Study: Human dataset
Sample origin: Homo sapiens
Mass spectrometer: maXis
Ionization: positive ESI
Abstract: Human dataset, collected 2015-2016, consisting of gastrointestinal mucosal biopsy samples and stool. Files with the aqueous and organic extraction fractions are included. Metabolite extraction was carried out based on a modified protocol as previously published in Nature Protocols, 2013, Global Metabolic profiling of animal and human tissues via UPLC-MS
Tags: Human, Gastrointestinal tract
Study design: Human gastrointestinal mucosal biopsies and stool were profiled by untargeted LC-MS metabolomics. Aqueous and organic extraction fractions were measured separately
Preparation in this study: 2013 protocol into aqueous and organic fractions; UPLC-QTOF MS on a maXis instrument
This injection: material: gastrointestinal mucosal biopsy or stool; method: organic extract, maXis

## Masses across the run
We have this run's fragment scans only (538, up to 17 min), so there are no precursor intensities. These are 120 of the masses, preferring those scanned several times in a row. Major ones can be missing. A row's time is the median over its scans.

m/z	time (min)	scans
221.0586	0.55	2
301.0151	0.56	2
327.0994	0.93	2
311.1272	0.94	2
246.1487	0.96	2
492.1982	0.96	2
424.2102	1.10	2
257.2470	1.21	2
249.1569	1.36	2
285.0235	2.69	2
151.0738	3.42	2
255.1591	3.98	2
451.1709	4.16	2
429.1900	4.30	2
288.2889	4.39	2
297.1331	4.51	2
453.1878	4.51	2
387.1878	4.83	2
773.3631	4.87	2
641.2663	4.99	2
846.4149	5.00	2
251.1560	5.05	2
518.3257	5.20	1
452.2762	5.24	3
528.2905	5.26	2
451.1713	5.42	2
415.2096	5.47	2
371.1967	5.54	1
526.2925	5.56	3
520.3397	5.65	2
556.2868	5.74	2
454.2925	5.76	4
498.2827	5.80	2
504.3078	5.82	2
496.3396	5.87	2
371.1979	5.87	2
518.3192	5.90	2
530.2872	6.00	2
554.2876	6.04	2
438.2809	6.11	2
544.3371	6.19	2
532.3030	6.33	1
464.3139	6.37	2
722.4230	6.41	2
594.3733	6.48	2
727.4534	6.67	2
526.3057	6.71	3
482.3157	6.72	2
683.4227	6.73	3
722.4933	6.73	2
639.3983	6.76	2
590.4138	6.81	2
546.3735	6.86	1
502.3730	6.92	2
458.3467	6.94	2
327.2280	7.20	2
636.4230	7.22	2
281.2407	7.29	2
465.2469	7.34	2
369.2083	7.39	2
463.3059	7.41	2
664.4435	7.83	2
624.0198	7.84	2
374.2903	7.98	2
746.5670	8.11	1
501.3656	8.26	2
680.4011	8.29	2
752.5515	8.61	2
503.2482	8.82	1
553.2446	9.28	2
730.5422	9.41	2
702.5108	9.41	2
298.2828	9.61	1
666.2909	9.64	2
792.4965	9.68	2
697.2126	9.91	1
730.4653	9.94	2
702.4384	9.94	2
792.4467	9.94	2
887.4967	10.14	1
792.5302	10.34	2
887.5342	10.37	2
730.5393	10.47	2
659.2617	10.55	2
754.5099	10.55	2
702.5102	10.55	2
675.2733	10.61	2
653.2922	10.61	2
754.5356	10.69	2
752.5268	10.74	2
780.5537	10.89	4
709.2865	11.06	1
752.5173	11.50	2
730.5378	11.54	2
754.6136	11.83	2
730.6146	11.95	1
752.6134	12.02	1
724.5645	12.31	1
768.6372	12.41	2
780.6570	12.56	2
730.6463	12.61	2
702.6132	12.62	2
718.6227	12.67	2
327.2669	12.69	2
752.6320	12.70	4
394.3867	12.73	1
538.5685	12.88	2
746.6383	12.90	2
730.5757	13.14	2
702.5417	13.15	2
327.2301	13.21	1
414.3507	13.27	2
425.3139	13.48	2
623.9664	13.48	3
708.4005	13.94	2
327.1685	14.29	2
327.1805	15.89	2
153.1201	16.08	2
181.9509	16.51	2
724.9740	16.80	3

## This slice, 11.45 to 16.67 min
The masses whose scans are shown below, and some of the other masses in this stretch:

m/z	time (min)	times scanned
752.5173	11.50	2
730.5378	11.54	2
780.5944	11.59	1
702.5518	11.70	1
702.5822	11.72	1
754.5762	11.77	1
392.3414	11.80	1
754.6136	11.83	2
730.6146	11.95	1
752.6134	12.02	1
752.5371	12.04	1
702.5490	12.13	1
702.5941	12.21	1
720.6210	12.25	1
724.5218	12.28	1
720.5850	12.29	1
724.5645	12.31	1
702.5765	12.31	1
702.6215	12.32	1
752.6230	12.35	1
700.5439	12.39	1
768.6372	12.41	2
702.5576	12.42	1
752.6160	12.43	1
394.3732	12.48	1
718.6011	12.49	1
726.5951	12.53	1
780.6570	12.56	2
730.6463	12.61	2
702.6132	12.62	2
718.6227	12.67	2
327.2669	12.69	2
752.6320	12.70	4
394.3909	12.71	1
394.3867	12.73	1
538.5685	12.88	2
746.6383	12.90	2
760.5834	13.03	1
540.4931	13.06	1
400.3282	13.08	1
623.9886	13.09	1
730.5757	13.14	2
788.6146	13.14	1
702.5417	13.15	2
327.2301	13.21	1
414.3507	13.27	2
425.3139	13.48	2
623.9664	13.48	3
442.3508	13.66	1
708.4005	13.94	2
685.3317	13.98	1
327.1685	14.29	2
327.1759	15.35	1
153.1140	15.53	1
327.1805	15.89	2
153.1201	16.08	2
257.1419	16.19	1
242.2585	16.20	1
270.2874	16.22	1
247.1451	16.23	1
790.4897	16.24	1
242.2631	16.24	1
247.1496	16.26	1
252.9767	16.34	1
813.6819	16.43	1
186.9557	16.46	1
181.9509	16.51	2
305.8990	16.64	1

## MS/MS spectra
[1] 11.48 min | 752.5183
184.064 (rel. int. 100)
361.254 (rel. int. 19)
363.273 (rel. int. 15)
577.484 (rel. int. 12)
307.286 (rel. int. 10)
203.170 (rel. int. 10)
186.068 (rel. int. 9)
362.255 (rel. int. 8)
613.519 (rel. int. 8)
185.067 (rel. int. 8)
A weak lead: PC 34:5, C42H74NO8P, [M+H]+. A better scan would help confirm this. Estimated probability 0.57.
Peak formulas, by exact mass:
361.254 = C26H33O+
613.519 = C40H69O4+

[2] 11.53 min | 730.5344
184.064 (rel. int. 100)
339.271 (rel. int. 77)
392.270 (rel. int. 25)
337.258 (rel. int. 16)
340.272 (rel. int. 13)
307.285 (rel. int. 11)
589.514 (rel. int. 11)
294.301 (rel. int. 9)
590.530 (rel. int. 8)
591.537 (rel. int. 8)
Tentative composition C40H77NO8P+.
Peak formulas, by exact mass:
589.514 = C38H69O4+
591.537 = C38H71O4+

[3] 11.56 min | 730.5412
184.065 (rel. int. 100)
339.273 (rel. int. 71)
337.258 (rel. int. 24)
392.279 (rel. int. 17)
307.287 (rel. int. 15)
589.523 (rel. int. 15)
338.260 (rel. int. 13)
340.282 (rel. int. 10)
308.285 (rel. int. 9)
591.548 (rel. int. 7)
Tentative composition C40H77NO8P+.
Peak formulas, by exact mass:
340.282 = C20H38NO3+
392.279 = C23H38NO4+

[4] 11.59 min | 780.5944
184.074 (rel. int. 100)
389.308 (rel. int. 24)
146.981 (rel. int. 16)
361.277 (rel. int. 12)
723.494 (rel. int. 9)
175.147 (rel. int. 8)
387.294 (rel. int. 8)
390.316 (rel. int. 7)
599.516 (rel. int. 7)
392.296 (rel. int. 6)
Tentative composition C45H83NO7P+. Estimated probability 0.75. Class: Glycerophospholipids. A better scan would help confirm this.
Peak formulas, by exact mass:
175.147 = C13H19+
390.316 = C28H40N+
392.296 = C27H38NO+

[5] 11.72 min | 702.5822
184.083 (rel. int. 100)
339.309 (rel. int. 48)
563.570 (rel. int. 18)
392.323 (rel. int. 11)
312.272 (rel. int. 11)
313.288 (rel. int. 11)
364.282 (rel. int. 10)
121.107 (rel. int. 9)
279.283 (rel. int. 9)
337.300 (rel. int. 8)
Tentative composition C40H80NO8+. A better scan would help confirm this. Some main peaks are unassigned, so the spectrum may be mixed.

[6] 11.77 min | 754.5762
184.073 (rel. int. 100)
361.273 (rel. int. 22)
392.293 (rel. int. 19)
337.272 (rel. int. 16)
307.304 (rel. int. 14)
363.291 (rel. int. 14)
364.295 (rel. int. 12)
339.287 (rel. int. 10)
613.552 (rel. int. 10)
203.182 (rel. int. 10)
Tentative composition C43H81NO7P+. Estimated probability 0.58. Class: Glycerophospholipids.
Peak formulas, by exact mass:
184.073 = C5H15NO4P+
337.272 = C21H37O3+
339.287 = C21H39O3+
361.273 = C23H37O3+
364.295 = C19H43NO3P+
613.552 = C41H73O3+

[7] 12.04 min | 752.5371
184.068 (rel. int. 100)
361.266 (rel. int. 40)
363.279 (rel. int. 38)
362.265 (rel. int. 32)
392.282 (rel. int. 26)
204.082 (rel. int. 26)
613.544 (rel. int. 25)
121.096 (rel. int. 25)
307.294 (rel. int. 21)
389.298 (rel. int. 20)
Tentative composition C39H79NO10P+. A better scan would help confirm this. Estimated probability 0.61.

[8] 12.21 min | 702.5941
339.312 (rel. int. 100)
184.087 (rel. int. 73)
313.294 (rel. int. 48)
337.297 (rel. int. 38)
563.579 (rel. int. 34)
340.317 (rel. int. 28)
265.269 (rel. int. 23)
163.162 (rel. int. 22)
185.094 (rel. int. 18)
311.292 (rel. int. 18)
Unassigned.

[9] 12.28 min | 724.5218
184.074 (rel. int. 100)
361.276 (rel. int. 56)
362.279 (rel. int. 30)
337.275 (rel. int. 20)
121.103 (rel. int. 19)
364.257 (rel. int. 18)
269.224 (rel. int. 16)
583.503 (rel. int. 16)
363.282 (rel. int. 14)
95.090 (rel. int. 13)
Tentative composition C41H75NO7P+. Estimated probability 0.58.
Peak formulas, by exact mass:
184.074 = C5H15NO4P+
269.224 = C20H29+
337.275 = C21H37O3+
362.279 = C19H41NO3P+
583.503 = C39H67O3+

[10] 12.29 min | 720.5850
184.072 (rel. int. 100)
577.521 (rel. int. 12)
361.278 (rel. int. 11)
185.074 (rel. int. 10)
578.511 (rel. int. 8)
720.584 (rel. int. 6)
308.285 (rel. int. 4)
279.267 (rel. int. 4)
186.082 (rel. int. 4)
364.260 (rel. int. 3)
ether phosphatidylcholine; PC O-32:0; C40H82NO7P; [M+H]+. Only the total of carbons and double bonds is known.
Peak formulas, by exact mass:
184.072 = C5H15NO4P+
577.521 = C37H69O4+
720.584 = C40H83NO7P+ (precursor)

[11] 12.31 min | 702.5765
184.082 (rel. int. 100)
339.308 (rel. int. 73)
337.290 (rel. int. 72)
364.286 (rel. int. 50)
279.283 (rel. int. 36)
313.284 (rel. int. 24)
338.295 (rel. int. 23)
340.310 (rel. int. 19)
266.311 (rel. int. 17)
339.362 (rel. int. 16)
Tentative composition C40H81NO6P+. Another ion of the same compound would help confirm this.

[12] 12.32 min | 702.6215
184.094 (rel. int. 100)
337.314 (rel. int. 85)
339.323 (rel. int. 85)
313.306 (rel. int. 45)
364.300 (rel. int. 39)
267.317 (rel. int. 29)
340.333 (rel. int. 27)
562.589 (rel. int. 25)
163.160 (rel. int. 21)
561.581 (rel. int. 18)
No annotation.

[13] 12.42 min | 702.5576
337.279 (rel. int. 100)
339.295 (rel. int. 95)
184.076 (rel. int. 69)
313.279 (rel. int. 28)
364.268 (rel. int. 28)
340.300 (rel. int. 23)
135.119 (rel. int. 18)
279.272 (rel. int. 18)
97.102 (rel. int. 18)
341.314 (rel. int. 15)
Low-mass fragments fit 97.102 C7H13+.

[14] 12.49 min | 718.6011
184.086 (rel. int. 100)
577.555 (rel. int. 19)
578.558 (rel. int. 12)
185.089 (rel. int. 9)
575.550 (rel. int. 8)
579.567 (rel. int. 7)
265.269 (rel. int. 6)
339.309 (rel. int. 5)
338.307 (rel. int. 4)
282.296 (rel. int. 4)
Tentative composition C44H80NO6+. A better scan would help confirm this. Some main peaks are unassigned, so the spectrum may be mixed.

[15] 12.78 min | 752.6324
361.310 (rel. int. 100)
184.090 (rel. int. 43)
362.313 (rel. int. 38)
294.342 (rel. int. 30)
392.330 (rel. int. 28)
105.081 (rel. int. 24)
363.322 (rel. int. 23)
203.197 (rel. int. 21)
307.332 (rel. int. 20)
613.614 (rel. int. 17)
Not annotated.

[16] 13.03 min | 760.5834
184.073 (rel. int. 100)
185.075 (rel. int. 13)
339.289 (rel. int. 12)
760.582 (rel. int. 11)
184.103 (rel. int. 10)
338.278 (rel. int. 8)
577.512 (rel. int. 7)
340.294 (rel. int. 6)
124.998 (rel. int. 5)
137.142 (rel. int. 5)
Lipid: PC 34:1 (C42H82NO8P, [M+H]+). Sum composition; the individual chains are not resolved.
Peak formulas, by exact mass:
124.998 = C2H6O4P+
184.073 = C5H15NO4P+
339.289 = C21H39O3+

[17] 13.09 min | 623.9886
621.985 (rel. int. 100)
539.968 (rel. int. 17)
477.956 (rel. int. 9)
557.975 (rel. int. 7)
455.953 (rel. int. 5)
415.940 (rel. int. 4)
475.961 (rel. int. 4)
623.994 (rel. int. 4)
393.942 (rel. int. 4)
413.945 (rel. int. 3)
Likely inorganic or metal-containing ion. Estimated probability 0.80.

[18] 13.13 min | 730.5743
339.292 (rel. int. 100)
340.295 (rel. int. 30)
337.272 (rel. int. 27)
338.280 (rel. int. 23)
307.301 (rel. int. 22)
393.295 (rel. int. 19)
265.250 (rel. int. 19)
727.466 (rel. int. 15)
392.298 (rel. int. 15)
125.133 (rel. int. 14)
The ion is C41H81NO7P+. Estimated probability 0.98. Class: Glycerophospholipids.
Peak formulas, by exact mass:
125.133 = C9H17+
265.250 = C18H33O+
307.301 = C21H39O+
337.272 = C21H37O3+
338.280 = C17H41NO3P+

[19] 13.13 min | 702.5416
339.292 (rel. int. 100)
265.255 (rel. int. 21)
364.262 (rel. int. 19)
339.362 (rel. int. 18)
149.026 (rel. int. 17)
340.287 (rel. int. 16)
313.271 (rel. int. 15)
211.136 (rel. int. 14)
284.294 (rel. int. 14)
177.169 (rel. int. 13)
Likely formula C39H76NO7P ([M+H]+, ion C39H77NO7P+). Estimated probability 0.98. Class: Glycerophospholipids.
Peak formulas, by exact mass:
284.294 = C18H38NO+
313.271 = C19H37O3+
339.362 = C23H47O+

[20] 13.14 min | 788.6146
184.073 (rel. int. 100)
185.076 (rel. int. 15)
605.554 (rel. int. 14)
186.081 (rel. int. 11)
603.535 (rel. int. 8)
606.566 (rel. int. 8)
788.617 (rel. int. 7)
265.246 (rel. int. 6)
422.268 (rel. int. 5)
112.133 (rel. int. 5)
phosphatidylcholine; PC 36:1; C44H86NO8P; [M+H]+. Only the total of carbons and double bonds is known.
Peak formulas, by exact mass:
184.073 = C5H15NO4P+
603.535 = C39H71O4+
788.617 = C44H87NO8P+ (precursor)

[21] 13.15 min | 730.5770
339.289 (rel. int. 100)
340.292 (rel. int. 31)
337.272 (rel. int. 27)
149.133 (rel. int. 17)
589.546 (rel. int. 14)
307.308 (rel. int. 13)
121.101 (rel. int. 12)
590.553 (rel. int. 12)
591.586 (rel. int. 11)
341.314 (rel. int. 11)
Likely formula C41H77O7P ([M+NH4]+, ion C41H81NO7P+). Estimated probability 0.81. Class: Glycerophospholipids.
Peak formulas, by exact mass:
121.101 = C9H13+
149.133 = C11H17+
337.272 = C21H37O3+
339.289 = C21H39O3+

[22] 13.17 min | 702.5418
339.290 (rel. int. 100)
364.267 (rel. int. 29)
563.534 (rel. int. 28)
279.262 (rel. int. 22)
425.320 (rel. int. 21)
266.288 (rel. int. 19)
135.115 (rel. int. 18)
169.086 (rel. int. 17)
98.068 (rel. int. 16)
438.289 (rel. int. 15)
Likely formula C39H73O7P ([M+NH4]+, ion C39H77NO7P+). Estimated probability 0.81. Class: Glycerophospholipids.
Peak formulas, by exact mass:
135.115 = C10H15+
169.086 = C9H13O3+
339.290 = C21H39O3+
425.320 = C25H46O3P+

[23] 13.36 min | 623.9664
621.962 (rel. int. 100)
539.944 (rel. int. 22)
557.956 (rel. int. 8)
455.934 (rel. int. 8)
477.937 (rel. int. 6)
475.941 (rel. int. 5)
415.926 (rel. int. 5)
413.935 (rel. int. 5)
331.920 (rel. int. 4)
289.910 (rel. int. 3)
Likely inorganic or metal-containing ion. Estimated probability 0.80.

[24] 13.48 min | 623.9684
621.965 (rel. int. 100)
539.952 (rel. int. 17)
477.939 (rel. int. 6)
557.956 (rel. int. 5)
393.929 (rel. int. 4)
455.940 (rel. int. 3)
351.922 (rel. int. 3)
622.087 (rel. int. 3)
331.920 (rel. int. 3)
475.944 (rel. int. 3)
Likely inorganic or metal-containing ion. Estimated probability 0.80.

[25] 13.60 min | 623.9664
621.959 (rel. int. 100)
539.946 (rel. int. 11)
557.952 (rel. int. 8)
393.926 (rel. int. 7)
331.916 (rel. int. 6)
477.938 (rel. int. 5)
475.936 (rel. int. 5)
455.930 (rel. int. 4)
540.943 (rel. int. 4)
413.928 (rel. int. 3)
Likely inorganic or metal-containing ion. Estimated probability 0.80.

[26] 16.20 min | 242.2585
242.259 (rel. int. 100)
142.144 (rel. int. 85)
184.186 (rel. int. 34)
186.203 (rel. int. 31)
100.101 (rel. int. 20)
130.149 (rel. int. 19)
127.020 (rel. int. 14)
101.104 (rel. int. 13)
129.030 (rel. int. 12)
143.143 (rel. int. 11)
No annotation.

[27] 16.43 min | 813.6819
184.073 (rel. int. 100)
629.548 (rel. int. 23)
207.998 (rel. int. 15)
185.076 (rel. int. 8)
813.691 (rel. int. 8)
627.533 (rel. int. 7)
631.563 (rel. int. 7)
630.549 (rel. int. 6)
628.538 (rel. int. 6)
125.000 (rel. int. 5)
sphingomyelin; SM 42:2;O2; C47H93N2O6P; [M+H]+. Only the total of carbons and double bonds is known.
Peak formulas, by exact mass:
125.000 = C2H6O4P+
184.073 = C5H15NO4P+
628.538 = C37H75NO4P+
813.691 = C47H94N2O6P+ (precursor)

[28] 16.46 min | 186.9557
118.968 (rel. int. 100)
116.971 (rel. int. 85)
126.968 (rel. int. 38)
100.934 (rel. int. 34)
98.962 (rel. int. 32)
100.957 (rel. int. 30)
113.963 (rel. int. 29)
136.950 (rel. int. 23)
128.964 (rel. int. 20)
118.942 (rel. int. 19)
Likely inorganic or metal-containing ion. A better scan would help confirm this. Estimated probability 0.78.

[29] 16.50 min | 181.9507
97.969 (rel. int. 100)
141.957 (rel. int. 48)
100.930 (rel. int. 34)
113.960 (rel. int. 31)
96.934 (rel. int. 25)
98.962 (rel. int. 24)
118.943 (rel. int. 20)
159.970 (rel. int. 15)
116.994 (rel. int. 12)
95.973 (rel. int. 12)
Likely inorganic or metal-containing ion. Estimated probability 0.80.

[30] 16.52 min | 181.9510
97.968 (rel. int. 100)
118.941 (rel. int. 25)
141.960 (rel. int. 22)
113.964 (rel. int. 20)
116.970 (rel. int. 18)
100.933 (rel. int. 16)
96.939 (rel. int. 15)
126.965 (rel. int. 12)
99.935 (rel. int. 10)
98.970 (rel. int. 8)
Likely inorganic or metal-containing ion. Estimated probability 0.80.

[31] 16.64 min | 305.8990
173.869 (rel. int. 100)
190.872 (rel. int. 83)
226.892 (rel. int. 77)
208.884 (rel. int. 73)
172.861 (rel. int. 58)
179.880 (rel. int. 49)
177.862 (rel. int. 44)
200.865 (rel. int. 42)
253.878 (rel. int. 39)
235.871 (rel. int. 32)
Likely inorganic or metal-containing ion. Estimated probability 0.80.

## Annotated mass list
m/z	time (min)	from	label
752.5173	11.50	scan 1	tentatively PC 34:5, C42H74NO8P [M+H]+
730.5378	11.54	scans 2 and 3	tentatively C40H77NO8P+
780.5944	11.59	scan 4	tentatively C45H83NO7P+
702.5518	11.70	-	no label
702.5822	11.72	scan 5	tentatively C40H80NO8+ (the spectrum may be mixed)
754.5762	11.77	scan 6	tentatively C43H81NO7P+
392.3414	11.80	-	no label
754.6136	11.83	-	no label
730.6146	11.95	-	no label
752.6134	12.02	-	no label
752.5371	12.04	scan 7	tentatively C39H79NO10P+
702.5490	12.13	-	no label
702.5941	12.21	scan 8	no label
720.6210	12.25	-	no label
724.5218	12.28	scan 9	tentatively C41H75NO7P+
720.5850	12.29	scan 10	PC O-32:0, C40H82NO7P [M+H]+
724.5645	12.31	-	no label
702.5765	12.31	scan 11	tentatively C40H81NO6P+
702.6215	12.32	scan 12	no label
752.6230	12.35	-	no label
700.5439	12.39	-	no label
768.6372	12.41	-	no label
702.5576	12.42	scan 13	no label
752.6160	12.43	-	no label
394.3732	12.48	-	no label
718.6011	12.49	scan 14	tentatively C44H80NO6+ (the spectrum may be mixed)
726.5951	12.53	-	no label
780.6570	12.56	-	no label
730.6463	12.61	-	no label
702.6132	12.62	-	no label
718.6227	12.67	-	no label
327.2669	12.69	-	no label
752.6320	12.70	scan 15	no label
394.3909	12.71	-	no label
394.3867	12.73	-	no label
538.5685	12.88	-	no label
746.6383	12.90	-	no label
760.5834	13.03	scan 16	PC 34:1, C42H82NO8P [M+H]+
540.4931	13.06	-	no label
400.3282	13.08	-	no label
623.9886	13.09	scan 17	probably an inorganic or metal-containing ion
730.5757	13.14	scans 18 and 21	probably C41H77O7P [M+NH4]+
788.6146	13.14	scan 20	PC 36:1, C44H86NO8P [M+H]+
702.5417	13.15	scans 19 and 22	probably C39H76NO7P [M+H]+
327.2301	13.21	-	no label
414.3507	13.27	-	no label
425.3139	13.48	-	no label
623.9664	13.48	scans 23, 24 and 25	probably an inorganic or metal-containing ion
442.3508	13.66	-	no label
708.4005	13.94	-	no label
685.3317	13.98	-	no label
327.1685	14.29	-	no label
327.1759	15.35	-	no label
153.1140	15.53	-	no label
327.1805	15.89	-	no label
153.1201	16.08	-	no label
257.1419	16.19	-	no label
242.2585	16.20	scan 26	no label
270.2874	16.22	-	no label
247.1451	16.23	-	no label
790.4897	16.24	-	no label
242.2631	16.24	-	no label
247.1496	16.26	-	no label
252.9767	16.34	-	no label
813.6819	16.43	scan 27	SM 42:2;O2, C47H93N2O6P [M+H]+
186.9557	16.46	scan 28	probably an inorganic or metal-containing ion
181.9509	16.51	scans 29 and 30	probably an inorganic or metal-containing ion
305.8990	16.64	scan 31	probably an inorganic or metal-containing ion